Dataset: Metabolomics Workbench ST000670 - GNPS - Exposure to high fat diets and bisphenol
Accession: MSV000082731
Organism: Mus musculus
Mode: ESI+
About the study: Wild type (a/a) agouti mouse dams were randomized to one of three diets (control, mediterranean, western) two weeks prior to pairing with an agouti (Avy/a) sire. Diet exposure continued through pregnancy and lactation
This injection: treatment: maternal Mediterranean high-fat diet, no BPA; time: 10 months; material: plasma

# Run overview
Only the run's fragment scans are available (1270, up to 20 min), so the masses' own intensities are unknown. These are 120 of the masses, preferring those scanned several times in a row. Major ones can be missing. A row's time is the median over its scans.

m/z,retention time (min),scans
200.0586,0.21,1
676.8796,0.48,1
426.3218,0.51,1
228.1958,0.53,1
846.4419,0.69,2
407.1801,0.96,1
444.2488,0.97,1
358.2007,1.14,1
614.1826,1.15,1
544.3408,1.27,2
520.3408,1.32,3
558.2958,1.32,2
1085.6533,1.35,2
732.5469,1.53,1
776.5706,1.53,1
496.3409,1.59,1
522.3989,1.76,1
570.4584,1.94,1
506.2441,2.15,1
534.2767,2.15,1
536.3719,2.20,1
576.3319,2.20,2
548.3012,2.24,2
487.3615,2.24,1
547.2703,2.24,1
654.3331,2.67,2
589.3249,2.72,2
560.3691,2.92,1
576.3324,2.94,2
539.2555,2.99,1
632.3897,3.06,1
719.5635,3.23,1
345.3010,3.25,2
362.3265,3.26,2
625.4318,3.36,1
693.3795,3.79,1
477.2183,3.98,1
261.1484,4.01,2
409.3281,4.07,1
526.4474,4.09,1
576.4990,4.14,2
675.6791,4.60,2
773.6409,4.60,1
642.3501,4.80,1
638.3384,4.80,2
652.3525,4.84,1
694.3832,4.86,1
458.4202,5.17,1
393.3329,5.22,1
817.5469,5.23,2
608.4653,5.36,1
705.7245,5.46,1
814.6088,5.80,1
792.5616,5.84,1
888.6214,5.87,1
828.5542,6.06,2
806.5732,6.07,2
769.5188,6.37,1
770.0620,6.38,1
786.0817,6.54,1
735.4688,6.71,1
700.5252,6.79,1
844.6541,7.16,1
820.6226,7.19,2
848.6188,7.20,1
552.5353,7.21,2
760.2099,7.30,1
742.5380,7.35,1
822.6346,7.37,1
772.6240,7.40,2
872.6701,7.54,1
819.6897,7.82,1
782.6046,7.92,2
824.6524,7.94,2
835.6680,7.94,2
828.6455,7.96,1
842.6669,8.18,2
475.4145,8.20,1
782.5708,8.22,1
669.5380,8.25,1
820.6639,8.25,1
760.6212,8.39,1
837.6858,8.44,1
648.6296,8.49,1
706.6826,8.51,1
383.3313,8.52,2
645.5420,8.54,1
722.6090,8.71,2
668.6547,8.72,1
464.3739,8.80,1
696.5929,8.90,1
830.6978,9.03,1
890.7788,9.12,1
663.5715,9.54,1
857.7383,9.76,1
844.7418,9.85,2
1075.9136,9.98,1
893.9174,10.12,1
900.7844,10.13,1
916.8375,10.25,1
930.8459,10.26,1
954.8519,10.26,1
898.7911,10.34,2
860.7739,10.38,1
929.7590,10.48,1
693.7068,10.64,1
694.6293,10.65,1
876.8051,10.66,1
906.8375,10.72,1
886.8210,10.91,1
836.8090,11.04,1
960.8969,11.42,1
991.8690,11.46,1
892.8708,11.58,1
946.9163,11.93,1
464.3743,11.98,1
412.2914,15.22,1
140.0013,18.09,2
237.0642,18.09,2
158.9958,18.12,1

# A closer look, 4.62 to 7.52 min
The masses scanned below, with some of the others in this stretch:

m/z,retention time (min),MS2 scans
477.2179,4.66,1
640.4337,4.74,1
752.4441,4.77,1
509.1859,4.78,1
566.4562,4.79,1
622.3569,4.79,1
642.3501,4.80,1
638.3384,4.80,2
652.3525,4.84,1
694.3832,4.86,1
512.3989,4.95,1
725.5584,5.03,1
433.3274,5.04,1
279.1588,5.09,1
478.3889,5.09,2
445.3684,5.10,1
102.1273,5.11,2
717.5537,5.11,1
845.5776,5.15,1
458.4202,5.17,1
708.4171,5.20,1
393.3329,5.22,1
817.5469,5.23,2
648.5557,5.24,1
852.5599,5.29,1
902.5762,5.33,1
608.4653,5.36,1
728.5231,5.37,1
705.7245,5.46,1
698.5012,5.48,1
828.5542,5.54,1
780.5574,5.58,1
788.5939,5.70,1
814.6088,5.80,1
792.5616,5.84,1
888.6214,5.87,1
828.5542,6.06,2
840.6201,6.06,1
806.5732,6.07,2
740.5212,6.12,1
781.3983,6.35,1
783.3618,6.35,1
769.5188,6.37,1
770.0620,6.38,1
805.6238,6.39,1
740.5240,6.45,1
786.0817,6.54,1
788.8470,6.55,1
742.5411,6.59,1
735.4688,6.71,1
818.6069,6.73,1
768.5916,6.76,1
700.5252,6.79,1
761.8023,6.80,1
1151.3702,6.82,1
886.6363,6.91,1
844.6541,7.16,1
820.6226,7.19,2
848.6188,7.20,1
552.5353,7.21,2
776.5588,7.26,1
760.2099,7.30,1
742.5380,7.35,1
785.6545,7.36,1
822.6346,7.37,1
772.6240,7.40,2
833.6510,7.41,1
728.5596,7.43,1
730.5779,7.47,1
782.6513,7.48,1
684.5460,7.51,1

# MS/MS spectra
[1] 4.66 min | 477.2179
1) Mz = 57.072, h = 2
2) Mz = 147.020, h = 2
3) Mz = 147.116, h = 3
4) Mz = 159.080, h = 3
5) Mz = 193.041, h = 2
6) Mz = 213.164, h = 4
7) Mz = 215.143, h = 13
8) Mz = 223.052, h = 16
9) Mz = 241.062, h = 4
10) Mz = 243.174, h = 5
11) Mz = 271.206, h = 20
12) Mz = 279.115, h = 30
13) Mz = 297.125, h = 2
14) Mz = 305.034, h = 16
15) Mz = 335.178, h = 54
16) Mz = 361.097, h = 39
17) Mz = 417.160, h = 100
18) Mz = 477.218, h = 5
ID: Ranked ion formulas (unconfirmed): C29H34O4P+, score 0.64. Top candidate: [M+H]+ of C29H33O4P. If C29H34O4P+: assigned product ions: 417.160 C26H26O3P+, 361.097 C22H18O3P+, 305.034 C18H10O3P+, 279.115 C15H20O3P+, 271.206 C19H27O+, 243.174 C17H23O+, 223.052 C11H12O3P+, 215.143 C15H19O+, 213.164 C16H21+.

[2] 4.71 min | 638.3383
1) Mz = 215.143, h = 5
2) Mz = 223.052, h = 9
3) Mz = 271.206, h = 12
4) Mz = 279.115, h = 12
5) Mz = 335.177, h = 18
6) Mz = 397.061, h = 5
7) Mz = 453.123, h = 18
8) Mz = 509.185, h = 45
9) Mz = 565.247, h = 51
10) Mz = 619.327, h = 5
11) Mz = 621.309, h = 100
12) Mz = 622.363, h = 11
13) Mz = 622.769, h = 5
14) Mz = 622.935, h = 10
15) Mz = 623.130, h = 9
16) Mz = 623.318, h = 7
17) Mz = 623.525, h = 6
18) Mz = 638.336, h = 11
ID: Best ion formula, uncertain: C33H54NO7P2+. Estimated probability 0.59.
Ranked candidates for C33H50O7P2 [M+NH4]+: CC(C)(C)c1ccc(OP2OCC3(CO2)COP(=O)(Oc2ccc(C(C)(C)C)cc2C(C)(C)C)OC3)c(C(C)(C)C)c1, p=0.39; other, p=0.61
Fragment ions: 638.336 C33H54NO7P2+ (precursor); 621.309 C33H51O7P2+ loss of NH3; 565.247 C29H43O7P2+ loss of C4H11N; 509.185 C25H35O7P2+; 453.123 C21H27O7P2+; 397.061 C17H19O7P2+; 279.115 C15H20O3P+; 271.206 C19H27O+; 223.052 C11H12O3P+; 215.143 C15H19O+

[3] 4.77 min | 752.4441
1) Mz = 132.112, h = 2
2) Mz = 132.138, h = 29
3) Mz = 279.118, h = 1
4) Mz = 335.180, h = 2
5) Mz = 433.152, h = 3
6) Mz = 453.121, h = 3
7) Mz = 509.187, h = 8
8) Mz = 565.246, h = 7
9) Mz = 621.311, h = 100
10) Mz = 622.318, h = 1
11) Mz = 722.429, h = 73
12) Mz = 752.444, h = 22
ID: Neutral losses: CH2O to 722.429. Small ions: 132.138 C7H18NO+. Ranked ion formulas (unconfirmed): C36H66NO15+, score 0.27.

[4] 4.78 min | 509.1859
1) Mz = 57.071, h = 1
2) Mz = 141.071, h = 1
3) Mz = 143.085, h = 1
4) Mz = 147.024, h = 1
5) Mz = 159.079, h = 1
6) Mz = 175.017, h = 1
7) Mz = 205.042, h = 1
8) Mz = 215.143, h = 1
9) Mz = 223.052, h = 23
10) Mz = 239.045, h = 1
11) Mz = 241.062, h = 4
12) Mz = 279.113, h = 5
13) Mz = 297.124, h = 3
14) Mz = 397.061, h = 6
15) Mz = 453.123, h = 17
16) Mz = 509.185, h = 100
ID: Reads as metal adduct ion. Estimated probability 0.66.

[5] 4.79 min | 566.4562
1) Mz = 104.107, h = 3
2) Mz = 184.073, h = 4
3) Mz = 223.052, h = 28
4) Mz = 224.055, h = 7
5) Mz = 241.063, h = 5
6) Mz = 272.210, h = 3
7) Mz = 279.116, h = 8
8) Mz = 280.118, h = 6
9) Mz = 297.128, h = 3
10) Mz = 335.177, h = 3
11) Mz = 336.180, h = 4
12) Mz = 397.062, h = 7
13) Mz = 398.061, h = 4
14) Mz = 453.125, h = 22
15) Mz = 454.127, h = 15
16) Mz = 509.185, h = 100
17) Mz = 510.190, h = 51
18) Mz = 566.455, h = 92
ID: Best ion formula, uncertain: C30H65NO6P+.

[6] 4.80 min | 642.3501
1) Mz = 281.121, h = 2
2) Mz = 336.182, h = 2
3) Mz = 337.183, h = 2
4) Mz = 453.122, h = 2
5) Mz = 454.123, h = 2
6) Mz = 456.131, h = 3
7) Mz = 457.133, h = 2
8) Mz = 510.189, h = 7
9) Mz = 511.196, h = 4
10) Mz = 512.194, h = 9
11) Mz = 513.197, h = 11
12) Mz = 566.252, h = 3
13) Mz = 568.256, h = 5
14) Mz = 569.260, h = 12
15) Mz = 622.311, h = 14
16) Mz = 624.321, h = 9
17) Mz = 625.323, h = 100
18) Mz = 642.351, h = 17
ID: Neutral losses: NH3 to 625.323. Ranked ion formulas (unconfirmed): C39H46F2N3O3+, score 0.09.

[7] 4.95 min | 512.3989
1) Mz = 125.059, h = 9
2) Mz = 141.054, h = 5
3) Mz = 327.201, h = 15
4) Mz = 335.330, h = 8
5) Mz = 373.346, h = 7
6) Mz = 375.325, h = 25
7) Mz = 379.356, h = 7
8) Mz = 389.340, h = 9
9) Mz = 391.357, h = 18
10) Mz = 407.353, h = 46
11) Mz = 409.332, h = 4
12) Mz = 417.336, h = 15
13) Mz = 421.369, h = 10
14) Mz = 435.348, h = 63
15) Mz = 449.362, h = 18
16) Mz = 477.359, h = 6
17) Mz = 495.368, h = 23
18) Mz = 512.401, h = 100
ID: Ranked ion formulas (unconfirmed): C29H54NO6+, score 0.45.

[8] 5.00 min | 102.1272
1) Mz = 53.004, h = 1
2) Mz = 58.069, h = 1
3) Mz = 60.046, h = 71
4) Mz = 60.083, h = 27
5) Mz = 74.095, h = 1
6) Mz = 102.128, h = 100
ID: Best ion formula, uncertain: C6H16N+.

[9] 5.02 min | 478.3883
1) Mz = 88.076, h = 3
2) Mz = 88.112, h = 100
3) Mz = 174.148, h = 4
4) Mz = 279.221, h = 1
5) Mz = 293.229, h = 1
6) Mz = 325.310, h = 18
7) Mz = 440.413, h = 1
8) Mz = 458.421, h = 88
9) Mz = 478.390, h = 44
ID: The ion is C29H52NO4+. A better scan would help confirm this. Estimated probability 0.95.
Fragment ions: 478.390 C29H52NO4+ (precursor); 325.310 C21H41O2+; 174.148 C9H20NO2+; 88.112 C5H14N+

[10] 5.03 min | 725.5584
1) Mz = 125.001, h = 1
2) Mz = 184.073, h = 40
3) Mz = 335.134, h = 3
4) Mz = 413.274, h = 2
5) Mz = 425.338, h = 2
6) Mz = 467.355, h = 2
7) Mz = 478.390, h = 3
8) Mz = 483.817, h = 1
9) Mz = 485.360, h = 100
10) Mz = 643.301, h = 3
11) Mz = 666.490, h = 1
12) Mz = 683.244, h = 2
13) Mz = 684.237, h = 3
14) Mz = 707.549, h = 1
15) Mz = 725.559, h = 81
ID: Best ion formula, uncertain: C41H78N2O6P+.

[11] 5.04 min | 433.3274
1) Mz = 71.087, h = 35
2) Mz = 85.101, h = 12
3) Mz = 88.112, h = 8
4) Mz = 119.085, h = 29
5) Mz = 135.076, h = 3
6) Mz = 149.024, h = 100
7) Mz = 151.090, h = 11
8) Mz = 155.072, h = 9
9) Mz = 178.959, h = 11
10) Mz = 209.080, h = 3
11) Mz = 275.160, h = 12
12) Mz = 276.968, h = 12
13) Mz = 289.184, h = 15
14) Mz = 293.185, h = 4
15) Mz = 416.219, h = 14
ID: Likely formula C27H44O4 ([M+H]+, ion C27H45O4+). Estimated probability 0.77.
Fragment ions: 149.024 C8H5O3+; 119.085 C9H11+; 85.101 C6H13+

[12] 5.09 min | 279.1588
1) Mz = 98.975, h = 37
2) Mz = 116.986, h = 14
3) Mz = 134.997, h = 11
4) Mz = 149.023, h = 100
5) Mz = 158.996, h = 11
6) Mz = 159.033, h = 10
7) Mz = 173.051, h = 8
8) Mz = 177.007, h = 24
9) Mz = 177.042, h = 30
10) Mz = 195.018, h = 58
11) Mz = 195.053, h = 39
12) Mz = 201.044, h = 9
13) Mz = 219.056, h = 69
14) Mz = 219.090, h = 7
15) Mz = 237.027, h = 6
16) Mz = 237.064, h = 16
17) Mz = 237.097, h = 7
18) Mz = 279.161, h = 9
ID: The ion is C16H23O4+. Possibly formed in the source. Some main peaks are unassigned, so the spectrum may be mixed.

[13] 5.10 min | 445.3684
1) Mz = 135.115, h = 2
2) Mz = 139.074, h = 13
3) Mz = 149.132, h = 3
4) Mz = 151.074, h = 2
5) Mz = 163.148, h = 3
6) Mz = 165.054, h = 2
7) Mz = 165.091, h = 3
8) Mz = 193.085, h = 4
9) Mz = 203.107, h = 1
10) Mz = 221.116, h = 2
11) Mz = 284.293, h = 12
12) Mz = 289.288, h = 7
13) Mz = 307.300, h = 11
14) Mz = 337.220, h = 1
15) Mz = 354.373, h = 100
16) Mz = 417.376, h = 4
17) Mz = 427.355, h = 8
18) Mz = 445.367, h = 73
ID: The ion is C29H49O3+. A better scan would help confirm this. Some main peaks are unassigned, so the spectrum may be mixed.

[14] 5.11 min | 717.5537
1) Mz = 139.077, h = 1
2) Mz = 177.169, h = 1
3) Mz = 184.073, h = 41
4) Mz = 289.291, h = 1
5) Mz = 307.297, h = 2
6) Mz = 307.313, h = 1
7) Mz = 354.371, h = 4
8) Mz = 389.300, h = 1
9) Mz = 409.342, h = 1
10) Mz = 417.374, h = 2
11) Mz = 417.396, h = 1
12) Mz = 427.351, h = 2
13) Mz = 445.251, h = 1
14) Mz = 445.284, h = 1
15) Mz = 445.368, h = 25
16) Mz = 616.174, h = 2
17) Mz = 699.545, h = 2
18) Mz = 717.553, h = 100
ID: Likely formula C39H77N2O7P ([M+H]+, ion C39H78N2O7P+). A better scan would help confirm this. Estimated probability 0.83.
Fragment ions: 717.553 C39H78N2O7P+ (precursor); 699.545 C39H76N2O6P+ loss of H2O; 427.351 C24H47N2O4+; 417.374 C28H49O2+; 354.371 C23H48NO+; 184.073 C5H15NO4P+

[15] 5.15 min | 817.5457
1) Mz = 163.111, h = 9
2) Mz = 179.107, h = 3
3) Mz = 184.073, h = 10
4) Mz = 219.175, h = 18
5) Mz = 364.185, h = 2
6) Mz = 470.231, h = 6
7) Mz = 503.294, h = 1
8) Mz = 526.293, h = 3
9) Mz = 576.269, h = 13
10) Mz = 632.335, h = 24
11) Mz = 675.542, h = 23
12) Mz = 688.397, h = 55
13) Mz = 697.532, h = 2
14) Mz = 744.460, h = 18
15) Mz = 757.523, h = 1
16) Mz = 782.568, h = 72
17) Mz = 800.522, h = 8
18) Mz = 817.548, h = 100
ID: Best ion formula, uncertain: C48H73N4O7+. A better scan would help confirm this. Estimated probability 0.69.
Fragment ions: 817.548 C48H73N4O7+ (precursor); 800.522 C48H70N3O7+ loss of NH3; 744.460 C44H62N3O7+ loss of C4H11N; 688.397 C40H54N3O7+; 632.335 C36H46N3O7+; 576.269 C32H38N3O7+; 219.175 C15H23O+; 179.107 C11H15O2+

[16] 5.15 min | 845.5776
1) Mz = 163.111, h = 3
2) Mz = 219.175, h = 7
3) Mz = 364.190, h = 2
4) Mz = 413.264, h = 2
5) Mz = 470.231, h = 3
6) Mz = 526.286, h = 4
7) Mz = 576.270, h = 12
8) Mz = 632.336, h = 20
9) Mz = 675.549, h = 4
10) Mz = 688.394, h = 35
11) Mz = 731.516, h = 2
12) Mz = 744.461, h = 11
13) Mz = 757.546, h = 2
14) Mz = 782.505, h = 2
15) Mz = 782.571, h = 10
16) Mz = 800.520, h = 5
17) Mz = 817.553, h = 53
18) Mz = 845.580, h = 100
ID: Tentatively the lipid PC 40:9 (C48H78NO8P, [M+NH4]+). A better scan would help confirm this. Estimated probability 0.67.
Fragment ions: 845.580 C48H82N2O8P+ (precursor); 817.553 C46H78N2O8P+ loss of C2H4; 800.520 C46H75NO8P+ loss of C2H7N; 744.461 C42H67NO8P+; 688.394 C38H59NO8P+; 632.336 C34H51NO8P+; 576.270 C30H43NO8P+; 470.231 C23H37NO7P+; 219.175 C15H23O+; 163.111 C11H15O+

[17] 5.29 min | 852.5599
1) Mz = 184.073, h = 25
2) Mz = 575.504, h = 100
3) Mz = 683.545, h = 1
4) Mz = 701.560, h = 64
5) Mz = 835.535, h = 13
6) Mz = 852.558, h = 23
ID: The ion is C43H83NO13P+. Estimated probability 0.92. Class: Glycerophospholipids.
Fragment ions: 852.558 C43H83NO13P+ (precursor); 835.535 C43H80O13P+ loss of NH3; 701.560 C40H77O9+; 575.504 C37H67O4+; 184.073 C5H15NO4P+

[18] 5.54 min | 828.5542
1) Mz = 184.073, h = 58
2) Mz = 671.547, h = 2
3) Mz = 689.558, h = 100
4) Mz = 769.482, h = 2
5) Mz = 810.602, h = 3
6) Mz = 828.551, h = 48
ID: Lipid: PC 40:9 (C48H78NO8P, [M+H]+).
Fragment ions: 828.551 C48H79NO8P+ (precursor); 184.073 C5H15NO4P+

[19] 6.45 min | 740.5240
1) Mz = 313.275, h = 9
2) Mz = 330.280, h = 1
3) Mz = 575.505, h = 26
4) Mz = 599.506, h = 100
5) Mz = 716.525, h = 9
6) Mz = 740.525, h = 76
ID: PE 36:4, C41H74NO8P, [M+H]+; phosphatidylethanolamine by its class-specific fragments. Sum composition; the individual chains are not resolved.
Fragment ions: 740.525 C41H75NO8P+ (precursor); 599.506 C39H67O4+; 575.505 C37H67O4+; 313.275 C19H37O3+

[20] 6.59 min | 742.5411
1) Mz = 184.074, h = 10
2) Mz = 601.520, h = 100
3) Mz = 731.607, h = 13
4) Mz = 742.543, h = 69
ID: The ion is C41H77NO8P+. Estimated probability 0.94. Class: Glycerophospholipids.
Fragment ions: 742.543 C41H77NO8P+ (precursor); 601.520 C39H69O4+; 184.074 C5H15NO4P+

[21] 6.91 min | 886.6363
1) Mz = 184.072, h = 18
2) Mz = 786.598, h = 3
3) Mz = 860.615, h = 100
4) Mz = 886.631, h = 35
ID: Best ion formula, uncertain: C52H89NO8P+. Estimated probability 0.64.
Fragment ions: 886.631 C52H89NO8P+ (precursor); 860.615 C50H87NO8P+ loss of C2H2; 184.072 C5H15NO4P+

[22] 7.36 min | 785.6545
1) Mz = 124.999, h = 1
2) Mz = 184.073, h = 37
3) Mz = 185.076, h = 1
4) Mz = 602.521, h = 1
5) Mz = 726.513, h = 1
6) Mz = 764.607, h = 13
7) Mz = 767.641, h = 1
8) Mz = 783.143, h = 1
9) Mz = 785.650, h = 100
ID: [M+H]+ of SM 40:2;O2, C45H89N2O6P (rule-based lipid annotation). Sum composition; the individual chains are not resolved.
Fragment ions: 785.650 C45H90N2O6P+ (precursor); 184.073 C5H15NO4P+

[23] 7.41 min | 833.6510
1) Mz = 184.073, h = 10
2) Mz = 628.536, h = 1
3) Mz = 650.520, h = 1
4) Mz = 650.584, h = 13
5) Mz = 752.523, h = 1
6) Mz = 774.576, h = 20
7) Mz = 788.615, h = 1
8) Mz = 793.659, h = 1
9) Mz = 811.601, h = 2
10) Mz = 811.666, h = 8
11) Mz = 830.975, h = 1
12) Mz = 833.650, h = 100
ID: Lipid SM 42:3;O2 (C47H91N2O6P, [M+Na]+); chains and positions are not fixed. Estimated probability 0.94.
Fragment ions: 833.650 C47H91N2NaO6P+ (precursor); 774.576 C44H82NNaO6P+ loss of C3H9N

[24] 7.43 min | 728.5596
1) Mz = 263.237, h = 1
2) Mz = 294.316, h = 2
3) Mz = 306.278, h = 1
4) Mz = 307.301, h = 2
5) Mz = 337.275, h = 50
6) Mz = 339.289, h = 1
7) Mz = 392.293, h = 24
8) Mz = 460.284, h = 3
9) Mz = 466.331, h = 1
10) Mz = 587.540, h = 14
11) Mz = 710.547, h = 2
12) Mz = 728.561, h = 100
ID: Tentatively the lipid PE O-36:3 (C41H78NO7P, [M+H]+). Estimated probability 0.52.
Fragment ions: 728.561 C41H79NO7P+ (precursor); 587.540 C39H71O3+; 460.284 C23H43NO6P+; 337.275 C21H37O3+; 307.301 C21H39O+

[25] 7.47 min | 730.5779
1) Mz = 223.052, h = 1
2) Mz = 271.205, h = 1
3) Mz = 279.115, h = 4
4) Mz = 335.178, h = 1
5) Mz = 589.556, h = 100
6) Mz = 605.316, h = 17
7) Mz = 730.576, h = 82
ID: Best ion formula, uncertain: C41H81NO7P+. Estimated probability 0.87. Class: Glycerophospholipids.
Fragment ions: 730.576 C41H81NO7P+ (precursor); 589.556 C39H73O3+

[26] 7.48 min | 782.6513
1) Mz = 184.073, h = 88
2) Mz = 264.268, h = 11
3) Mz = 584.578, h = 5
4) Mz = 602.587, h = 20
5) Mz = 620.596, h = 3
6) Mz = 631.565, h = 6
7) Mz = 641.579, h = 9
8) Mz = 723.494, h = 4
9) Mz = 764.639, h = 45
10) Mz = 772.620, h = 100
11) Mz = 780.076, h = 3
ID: Neutral losses: H2O to 764.639, C6H12O6 to 602.587.

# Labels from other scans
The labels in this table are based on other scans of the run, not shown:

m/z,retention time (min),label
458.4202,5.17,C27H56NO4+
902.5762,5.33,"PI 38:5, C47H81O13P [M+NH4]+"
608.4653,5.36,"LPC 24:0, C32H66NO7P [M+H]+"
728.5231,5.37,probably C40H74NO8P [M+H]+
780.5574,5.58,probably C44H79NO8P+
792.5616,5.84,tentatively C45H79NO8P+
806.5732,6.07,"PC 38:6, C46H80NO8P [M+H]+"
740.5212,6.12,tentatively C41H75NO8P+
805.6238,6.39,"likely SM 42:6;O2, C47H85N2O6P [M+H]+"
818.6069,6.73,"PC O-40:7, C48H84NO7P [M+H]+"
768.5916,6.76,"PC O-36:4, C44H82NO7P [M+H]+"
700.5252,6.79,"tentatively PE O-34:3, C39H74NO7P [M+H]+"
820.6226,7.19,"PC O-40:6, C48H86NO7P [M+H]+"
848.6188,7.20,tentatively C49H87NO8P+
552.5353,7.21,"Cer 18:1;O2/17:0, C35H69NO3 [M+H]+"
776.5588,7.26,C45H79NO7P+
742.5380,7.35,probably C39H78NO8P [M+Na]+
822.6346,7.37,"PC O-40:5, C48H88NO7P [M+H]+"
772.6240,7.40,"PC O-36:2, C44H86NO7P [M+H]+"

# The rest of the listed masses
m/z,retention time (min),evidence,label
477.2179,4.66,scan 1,unknown
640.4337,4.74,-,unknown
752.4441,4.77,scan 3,unknown
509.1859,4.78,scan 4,probably a metal adduct ion
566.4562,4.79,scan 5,tentatively C30H65NO6P+
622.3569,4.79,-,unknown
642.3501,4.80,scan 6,unknown
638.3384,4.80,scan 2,tentatively C33H54NO7P2+
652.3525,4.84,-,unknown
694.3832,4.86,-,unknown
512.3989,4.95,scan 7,unknown
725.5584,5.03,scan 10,tentatively C41H78N2O6P+
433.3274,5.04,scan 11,probably C27H44O4 [M+H]+
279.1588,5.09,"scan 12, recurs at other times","probably C16H23O4+ (the spectrum may be mixed) (perhaps background, or a peak's tail)"
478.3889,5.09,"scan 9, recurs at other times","probably C29H52NO4+ (perhaps background, or a peak's tail)"
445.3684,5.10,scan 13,probably C29H49O3+ (the spectrum may be mixed)
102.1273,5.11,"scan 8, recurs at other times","tentatively C6H16N+ (perhaps background, or a peak's tail)"
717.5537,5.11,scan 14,probably C39H77N2O7P [M+H]+
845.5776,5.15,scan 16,"tentatively PC 40:9, C48H78NO8P [M+NH4]+"
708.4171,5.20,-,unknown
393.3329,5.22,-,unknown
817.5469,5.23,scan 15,tentatively C48H73N4O7+
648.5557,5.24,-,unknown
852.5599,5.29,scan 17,C43H83NO13P+
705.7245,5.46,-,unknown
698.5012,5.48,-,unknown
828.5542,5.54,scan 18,"PC 40:9, C48H78NO8P [M+H]+"
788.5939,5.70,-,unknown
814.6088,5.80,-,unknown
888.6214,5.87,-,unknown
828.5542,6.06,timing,probably [M+Na]+ of the molecule that gives 806.5732 (PC 38:6)
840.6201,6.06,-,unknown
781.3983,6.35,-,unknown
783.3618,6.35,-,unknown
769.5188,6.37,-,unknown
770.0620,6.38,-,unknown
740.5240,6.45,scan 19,"PE 36:4, C41H74NO8P [M+H]+"
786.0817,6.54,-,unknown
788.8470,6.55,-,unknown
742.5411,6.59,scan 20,C41H77NO8P+
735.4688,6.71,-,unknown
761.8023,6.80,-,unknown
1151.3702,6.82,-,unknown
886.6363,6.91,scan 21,tentatively C52H89NO8P+
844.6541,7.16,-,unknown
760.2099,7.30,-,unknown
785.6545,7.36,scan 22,"SM 40:2;O2, C45H89N2O6P [M+H]+"
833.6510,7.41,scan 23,"SM 42:3;O2, C47H91N2O6P [M+Na]+"
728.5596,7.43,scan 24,"tentatively PE O-36:3, C41H78NO7P [M+H]+"
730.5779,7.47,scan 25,tentatively C41H81NO7P+
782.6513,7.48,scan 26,unknown
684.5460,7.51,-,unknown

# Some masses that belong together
- At 6.07 min, 2 masses probably come from one molecule, PC 38:6 (C46H80NO8P): 806.5732 [M+H]+ and 828.5542 [M+Na]+.